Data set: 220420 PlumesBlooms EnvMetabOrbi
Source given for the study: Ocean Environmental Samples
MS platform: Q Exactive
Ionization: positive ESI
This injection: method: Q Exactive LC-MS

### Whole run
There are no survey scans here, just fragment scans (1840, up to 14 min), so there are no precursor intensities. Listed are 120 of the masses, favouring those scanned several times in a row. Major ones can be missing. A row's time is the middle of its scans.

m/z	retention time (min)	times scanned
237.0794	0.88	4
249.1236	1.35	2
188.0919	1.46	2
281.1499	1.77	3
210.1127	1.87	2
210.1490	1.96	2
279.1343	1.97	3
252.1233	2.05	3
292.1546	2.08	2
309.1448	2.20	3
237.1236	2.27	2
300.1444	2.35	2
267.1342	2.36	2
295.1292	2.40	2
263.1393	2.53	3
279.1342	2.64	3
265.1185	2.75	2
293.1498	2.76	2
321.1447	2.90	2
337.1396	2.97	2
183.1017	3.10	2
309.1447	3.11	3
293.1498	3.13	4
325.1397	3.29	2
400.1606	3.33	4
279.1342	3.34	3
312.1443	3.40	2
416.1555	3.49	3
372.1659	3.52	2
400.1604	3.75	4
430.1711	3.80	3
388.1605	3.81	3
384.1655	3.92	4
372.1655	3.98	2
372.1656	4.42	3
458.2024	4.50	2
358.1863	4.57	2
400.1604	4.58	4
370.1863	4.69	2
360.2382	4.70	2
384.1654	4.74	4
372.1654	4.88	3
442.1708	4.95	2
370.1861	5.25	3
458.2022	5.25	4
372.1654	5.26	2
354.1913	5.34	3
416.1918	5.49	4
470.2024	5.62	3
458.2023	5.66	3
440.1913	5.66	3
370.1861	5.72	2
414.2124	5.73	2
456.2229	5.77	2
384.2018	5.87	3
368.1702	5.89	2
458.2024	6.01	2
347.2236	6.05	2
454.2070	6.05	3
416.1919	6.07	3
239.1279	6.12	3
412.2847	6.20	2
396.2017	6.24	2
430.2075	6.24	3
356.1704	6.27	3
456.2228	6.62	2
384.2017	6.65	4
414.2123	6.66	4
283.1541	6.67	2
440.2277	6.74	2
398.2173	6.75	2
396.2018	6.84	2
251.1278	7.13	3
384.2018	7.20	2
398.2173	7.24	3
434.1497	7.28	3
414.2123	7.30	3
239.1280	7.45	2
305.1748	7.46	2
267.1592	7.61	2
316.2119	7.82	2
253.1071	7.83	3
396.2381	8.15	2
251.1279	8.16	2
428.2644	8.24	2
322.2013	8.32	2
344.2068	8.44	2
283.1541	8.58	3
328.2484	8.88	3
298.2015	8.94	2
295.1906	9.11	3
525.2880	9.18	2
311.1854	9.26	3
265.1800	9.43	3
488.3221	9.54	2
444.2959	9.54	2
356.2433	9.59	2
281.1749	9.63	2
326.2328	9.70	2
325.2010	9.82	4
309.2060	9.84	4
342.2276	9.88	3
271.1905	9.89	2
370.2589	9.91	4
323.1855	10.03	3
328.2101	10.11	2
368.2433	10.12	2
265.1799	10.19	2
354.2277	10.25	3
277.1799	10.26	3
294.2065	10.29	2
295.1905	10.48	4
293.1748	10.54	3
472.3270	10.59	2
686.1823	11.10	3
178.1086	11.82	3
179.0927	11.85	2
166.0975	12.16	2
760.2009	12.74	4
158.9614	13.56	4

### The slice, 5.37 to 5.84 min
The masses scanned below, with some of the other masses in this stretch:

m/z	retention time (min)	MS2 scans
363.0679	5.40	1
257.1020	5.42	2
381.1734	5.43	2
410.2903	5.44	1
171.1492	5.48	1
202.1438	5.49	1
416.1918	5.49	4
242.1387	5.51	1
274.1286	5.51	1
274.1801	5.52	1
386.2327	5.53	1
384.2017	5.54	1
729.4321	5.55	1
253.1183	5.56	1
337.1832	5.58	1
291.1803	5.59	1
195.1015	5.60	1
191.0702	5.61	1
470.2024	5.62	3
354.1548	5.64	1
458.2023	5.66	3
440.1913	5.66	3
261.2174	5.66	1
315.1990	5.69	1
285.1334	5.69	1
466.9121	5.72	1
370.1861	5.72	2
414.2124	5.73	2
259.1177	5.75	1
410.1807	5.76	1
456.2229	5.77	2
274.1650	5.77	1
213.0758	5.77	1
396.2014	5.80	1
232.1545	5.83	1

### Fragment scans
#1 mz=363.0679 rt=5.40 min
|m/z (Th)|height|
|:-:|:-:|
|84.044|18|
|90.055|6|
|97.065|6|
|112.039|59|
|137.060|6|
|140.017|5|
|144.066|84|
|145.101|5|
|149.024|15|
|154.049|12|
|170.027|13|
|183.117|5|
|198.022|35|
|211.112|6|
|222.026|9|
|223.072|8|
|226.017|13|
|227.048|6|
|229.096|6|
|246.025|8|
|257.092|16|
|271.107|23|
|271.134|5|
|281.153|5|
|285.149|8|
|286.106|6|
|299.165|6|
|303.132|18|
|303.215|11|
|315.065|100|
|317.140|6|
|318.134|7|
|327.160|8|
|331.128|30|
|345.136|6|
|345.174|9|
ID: Ion C13H19N2O6S2+, likely [M+H]+ of C13H18N2O6S2; structure open. (p = 0.85).
Fragment ions:
  84.044 C4H6NO+
  90.055 C3H8NO2+
  97.065 C6H9O+
  112.039 C5H6NO2+
  137.060 C8H9O2+
  140.017 C6H6NOS+
  144.066 C6H10NO3+
  145.101 C11H13+
  149.024 C8H5O3+
  154.049 C7H8NO3+
  170.027 C7H8NO2S+
  198.022 C8H8NO3S+
  222.026 C7H12NO3S2+
  223.072 C10H11N2O4+
  226.017 C9H8NO4S+
  227.048 C9H11N2O3S+
  246.025 C9H12NO3S2+
  315.065 C12H15N2O6S+

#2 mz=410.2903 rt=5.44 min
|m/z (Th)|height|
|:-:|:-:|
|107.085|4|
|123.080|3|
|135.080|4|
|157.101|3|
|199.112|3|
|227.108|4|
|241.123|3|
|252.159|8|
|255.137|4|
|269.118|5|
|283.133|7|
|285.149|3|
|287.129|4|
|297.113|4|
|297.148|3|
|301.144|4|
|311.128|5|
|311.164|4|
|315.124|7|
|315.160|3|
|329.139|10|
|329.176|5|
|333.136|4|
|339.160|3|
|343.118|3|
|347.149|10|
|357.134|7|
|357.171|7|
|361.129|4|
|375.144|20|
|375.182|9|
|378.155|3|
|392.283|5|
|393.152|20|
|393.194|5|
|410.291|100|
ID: By mass alone: 157.101 C12H13+, 135.080 C9H11O+, 123.080 C8H11O+, 107.085 C8H11+.

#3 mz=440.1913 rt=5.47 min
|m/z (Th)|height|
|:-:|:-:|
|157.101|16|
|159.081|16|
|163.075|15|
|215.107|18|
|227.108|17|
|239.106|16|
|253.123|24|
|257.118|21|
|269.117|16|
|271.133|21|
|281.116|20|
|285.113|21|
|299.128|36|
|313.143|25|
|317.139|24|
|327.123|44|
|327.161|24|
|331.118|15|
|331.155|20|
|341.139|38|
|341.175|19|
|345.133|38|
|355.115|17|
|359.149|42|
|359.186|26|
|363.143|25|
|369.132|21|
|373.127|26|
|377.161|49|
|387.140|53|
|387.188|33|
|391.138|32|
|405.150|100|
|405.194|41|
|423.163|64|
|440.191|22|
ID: The ion is C21H30NO9+. (p = 1.00).
Fragment ions:
  157.101 C12H13+
  159.081 C11H11O+
  163.075 C10H11O2+
  215.107 C14H15O2+
  239.106 C16H15O2+
  257.118 C16H17O3+
  271.133 C17H19O3+
  299.128 C18H19O4+
  313.143 C19H21O4+
  317.139 C18H21O5+
  327.123 C19H19O5+
  331.118 C18H19O6+
  331.155 C19H23O5+
  341.139 C20H21O5+
  345.133 C19H21O6+
  359.149 C20H23O6+
  363.143 C19H23O7+
  377.161 C20H25O7+
  387.188 C18H29NO8+•
  440.191 C21H30NO9+ (precursor)

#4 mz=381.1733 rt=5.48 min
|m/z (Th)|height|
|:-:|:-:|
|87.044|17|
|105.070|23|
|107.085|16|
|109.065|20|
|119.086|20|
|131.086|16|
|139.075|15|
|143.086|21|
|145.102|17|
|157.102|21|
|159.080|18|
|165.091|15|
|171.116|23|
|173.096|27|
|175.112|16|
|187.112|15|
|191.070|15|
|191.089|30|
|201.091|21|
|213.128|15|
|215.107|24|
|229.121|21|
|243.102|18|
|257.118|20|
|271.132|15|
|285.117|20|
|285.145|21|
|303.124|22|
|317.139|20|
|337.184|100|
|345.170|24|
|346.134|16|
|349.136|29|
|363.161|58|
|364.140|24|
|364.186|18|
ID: Ion formula probably C20H29O5S+. (p = 0.54).
Fragment ions:
  87.044 C4H7O2+
  105.070 C8H9+
  107.085 C8H11+
  109.065 C7H9O+
  119.086 C9H11+
  131.086 C10H11+
  139.075 C8H11O2+
  143.086 C11H11+
  145.102 C11H13+
  157.102 C12H13+
  159.080 C11H11O+
  165.091 C10H13O2+
  171.116 C13H15+
  173.096 C12H13O+
  175.112 C12H15O+
  187.112 C13H15O+
  191.070 C11H11O3+
  191.089 C12H15S+
  201.091 C13H13O2+
  213.128 C15H17O+
  215.107 C14H15O2+
  243.102 C15H15O3+
  257.118 C16H17O3+
  271.132 C17H19O3+
  285.117 C14H21O4S+
  303.124 C17H19O5+
  317.139 C18H21O5+
  337.184 C19H29O3S+
  345.170 C20H25O5+

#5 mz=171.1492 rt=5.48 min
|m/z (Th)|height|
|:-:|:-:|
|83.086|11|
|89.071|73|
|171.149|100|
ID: Ion C9H19N2O+, likely [M+H]+ of C9H18N2O; structure open. (p = 0.93).
Candidates for C9H18N2O [M+H]+, with the chance of each:
  8% 2-amino-N-cyclohexylpropanamide, CC(N)C(=O)NC1CCCCC1
  4% 2-(methylamino)-N-(1-methylcyclopentyl)acetamide, CNCC(=O)NC1(C)CCCC1
  4% 1-Cyclohexyl-3-ethylurea, CCNC(=O)NC1CCCCC1
  84% something else
Fragment ions:
  83.086 C6H11+
  89.071 C3H9N2O+
  171.149 C9H19N2O+ (precursor)

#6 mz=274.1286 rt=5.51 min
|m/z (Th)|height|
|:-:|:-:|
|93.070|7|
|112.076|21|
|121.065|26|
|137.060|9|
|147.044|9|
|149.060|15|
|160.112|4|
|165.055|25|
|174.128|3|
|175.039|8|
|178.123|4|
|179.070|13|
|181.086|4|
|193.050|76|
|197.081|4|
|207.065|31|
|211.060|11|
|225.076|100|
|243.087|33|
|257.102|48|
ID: The ion is C12H20NO6+. (p = 1.00).
Fragment ions:
  93.070 C7H9+
  121.065 C8H9O+
  137.060 C8H9O2+
  147.044 C9H7O2+
  149.060 C9H9O2+
  160.112 C11H14N+
  165.055 C9H9O3+
  175.039 C10H7O3+
  178.123 C11H16NO+
  179.070 C10H11O3+
  181.086 C10H13O3+
  193.050 C10H9O4+
  197.081 C10H13O4+
  207.065 C11H11O4+
  211.060 C10H11O5+
  225.076 C11H13O5+
  243.087 C11H15O6+
  257.102 C12H17O6+

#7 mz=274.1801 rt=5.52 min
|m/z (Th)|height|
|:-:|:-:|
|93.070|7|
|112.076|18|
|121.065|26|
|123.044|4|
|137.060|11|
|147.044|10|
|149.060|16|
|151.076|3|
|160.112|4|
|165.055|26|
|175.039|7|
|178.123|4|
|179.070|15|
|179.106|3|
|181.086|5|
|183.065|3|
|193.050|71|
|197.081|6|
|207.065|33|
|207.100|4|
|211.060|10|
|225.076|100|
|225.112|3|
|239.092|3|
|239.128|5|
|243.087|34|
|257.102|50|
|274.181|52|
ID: Ion formula probably C17H24NO2+. A better scan would help confirm this. Much of the strong signal is not assigned to this ion.

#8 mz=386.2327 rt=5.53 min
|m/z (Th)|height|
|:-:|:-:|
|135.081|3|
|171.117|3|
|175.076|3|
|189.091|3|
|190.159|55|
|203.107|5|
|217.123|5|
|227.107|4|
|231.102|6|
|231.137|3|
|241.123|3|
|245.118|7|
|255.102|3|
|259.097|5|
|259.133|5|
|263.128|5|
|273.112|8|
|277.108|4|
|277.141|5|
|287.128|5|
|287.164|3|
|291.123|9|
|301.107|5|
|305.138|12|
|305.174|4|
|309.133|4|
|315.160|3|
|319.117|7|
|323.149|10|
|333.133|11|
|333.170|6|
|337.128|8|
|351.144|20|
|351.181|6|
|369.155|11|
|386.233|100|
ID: By mass alone: 171.117 C13H15+, 135.081 C9H11O+.

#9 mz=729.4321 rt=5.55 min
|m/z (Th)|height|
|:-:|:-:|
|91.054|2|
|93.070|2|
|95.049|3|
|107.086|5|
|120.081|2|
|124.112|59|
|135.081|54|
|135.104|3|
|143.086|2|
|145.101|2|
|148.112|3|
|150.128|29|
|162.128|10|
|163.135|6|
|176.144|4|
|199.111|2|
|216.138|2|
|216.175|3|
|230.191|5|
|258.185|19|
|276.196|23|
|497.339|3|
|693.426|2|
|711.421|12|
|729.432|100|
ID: Ion formula probably C40H61N2O10+. (p = 0.56).
Fragment ions:
  95.049 C6H7O+
  107.086 C8H11+
  124.112 C8H14N+
  135.081 C9H11O+
  145.101 C11H13+
  148.112 C10H14N+
  150.128 C10H16N+
  162.128 C11H16N+
  163.135 C11H17N+•
  176.144 C12H18N+
  216.175 C15H22N+
  230.191 C16H24N+
  258.185 C17H24NO+
  276.196 C17H26NO2+
  711.421 C40H59N2O9+
  729.432 C40H61N2O10+ (precursor)

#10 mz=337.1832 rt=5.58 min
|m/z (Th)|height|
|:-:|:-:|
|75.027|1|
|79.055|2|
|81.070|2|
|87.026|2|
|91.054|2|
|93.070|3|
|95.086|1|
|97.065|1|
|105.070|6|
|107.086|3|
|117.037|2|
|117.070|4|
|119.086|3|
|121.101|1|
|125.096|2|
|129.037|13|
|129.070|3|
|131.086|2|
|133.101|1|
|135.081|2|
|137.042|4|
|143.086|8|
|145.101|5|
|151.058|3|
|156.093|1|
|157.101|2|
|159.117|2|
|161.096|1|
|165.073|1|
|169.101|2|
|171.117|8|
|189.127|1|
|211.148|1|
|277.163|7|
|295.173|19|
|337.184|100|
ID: Ion formula probably C19H29O3S+. (p = 0.82).
Fragment ions:
  75.027 C3H7S+
  79.055 C6H7+
  81.070 C6H9+
  87.026 C4H7S+
  91.054 C7H7+
  93.070 C7H9+
  95.086 C7H11+
  97.065 C6H9O+
  105.070 C8H9+
  107.086 C8H11+
  117.037 C5H9OS+
  117.070 C9H9+
  119.086 C9H11+
  121.101 C9H13+
  125.096 C8H13O+
  129.037 C6H9OS+
  129.070 C10H9+
  131.086 C10H11+
  133.101 C10H13+
  135.081 C9H11O+
  137.042 C8H9S+
  143.086 C11H11+
  145.101 C11H13+
  151.058 C9H11S+
  157.101 C12H13+
  159.117 C12H15+
  161.096 C11H13O+
  165.073 C10H13S+
  169.101 C13H13+
  171.117 C13H15+
  189.127 C13H17O+
  211.148 C16H19+
  277.163 C17H25OS+
  295.173 C17H27O2S+
  337.184 C19H29O3S+ (precursor)

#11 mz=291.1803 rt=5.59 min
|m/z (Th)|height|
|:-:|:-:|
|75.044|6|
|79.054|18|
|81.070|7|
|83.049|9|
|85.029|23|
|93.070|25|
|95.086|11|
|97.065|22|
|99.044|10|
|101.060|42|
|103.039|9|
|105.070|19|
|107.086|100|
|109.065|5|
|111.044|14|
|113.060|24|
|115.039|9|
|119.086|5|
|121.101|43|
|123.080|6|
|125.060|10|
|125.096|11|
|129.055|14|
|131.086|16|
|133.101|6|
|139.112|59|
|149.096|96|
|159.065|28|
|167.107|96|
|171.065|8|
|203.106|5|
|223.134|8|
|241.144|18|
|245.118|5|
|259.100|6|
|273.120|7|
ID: Ion C14H27O6+, likely [M+H]+ of C14H26O6; structure open. (p = 0.88).
Fragment ions:
  75.044 C3H7O2+
  79.054 C6H7+
  81.070 C6H9+
  83.049 C5H7O+
  85.029 C4H5O2+
  93.070 C7H9+
  95.086 C7H11+
  97.065 C6H9O+
  99.044 C5H7O2+
  101.060 C5H9O2+
  103.039 C4H7O3+
  105.070 C8H9+
  107.086 C8H11+
  109.065 C7H9O+
  111.044 C6H7O2+
  113.060 C6H9O2+
  115.039 C5H7O3+
  119.086 C9H11+
  121.101 C9H13+
  123.080 C8H11O+
  125.060 C7H9O2+
  125.096 C8H13O+
  129.055 C6H9O3+
  131.086 C10H11+
  133.101 C10H13+
  139.112 C9H15O+
  149.096 C10H13O+
  159.065 C7H11O4+
  203.106 C13H15O2+
  223.134 C13H19O3+
  241.144 C13H21O4+

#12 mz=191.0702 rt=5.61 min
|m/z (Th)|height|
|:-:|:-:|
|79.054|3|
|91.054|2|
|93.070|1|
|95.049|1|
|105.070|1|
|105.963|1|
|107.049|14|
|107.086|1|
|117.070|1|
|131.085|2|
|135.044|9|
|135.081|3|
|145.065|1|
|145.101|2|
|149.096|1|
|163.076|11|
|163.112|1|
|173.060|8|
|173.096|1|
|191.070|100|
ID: The ion is C11H11O3+. (p = 0.99).
Fragment ions:
  79.054 C6H7+
  91.054 C7H7+
  93.070 C7H9+
  95.049 C6H7O+
  105.070 C8H9+
  107.049 C7H7O+
  107.086 C8H11+
  117.070 C9H9+
  135.044 C8H7O2+
  135.081 C9H11O+
  145.065 C10H9O+
  163.076 C10H11O2+
  173.060 C11H9O2+
  191.070 C11H11O3+ (precursor)

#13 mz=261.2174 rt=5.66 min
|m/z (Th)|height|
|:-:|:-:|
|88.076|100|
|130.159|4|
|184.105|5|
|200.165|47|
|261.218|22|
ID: Ion formula probably C13H29N2O3+. (p = 0.54).
Fragment ions:
  88.076 C4H10NO+
  200.165 C11H22NO2+
  261.218 C13H29N2O3+ (precursor)

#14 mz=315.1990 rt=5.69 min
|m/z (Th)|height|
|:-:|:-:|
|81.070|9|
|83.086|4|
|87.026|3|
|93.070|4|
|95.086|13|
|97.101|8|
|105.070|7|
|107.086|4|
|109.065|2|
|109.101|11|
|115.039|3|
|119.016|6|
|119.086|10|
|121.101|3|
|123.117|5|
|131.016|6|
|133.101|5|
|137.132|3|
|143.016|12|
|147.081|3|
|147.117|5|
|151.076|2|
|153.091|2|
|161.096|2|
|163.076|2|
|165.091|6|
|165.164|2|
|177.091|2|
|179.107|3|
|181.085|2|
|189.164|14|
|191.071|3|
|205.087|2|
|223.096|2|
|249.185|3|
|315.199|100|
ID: Ranked ion formulas (unconfirmed): C17H31O3S+, score 0.59. Assuming C17H31O3S+: fragment formulas: 249.185 C16H25O2+, 189.164 C14H21+, 181.085 C10H13O3+, 179.107 C11H15O2+, 165.164 C12H21+, 165.091 C10H13O2+, 163.076 C10H11O2+, 161.096 C11H13O+, 153.091 C9H13O2+, 151.076 C9H11O2+, 147.117 C11H15+, 147.081 C10H11O+, 143.016 C6H7O2S+, 137.132 C10H17+, 133.101 C10H13+, 131.016 C5H7O2S+, 123.117 C9H15+, 121.101 C9H13+, 119.086 C9H11+, 119.016 C4H7O2S+, 115.039 C5H7O3+, 109.101 C8H13+, 109.065 C7H9O+, 107.086 C8H11+, 105.070 C8H9+, 97.101 C7H13+, 95.086 C7H11+, 93.070 C7H9+, 87.026 C4H7S+, 83.086 C6H11+, 81.070 C6H9+.

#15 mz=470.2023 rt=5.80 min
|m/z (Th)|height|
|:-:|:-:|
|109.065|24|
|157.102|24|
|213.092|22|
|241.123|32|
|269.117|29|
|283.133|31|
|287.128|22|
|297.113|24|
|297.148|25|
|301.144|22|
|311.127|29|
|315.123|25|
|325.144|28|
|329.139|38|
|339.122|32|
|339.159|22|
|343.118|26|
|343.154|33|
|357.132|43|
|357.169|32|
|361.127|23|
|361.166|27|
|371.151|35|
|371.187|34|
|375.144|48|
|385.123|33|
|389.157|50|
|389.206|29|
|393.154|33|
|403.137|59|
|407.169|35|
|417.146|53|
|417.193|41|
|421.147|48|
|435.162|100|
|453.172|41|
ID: Ion C22H32NO10+, likely [M+NH4]+ of C22H28O10; structure open.

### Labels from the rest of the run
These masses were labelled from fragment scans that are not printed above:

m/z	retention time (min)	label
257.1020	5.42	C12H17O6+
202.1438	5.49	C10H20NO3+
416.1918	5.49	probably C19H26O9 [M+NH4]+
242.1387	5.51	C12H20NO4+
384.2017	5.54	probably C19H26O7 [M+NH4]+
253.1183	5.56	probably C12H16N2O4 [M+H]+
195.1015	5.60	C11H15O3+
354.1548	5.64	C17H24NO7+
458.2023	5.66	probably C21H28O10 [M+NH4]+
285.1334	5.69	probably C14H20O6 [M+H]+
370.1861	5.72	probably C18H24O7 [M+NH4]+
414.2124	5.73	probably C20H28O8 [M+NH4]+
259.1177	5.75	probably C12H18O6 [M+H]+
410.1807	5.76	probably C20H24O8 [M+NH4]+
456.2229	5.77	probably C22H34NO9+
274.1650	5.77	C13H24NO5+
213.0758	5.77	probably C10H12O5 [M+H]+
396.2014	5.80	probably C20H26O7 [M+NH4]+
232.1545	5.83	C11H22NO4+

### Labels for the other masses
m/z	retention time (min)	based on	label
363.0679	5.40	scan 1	probably C13H18N2O6S2 [M+H]+
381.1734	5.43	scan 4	tentatively C20H29O5S+
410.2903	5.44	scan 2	no label
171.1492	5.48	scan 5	probably C9H18N2O [M+H]+
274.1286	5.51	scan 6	C12H20NO6+
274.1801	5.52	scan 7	tentatively C17H24NO2+ (the spectrum may be mixed)
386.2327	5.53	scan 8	no label
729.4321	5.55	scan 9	tentatively C40H61N2O10+
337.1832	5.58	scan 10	tentatively C19H29O3S+
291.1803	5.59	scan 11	probably C14H26O6 [M+H]+
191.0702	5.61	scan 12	C11H11O3+
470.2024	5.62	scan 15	probably C22H28O10 [M+NH4]+
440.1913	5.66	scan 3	C21H30NO9+
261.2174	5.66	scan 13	tentatively C13H29N2O3+
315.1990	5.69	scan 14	no label
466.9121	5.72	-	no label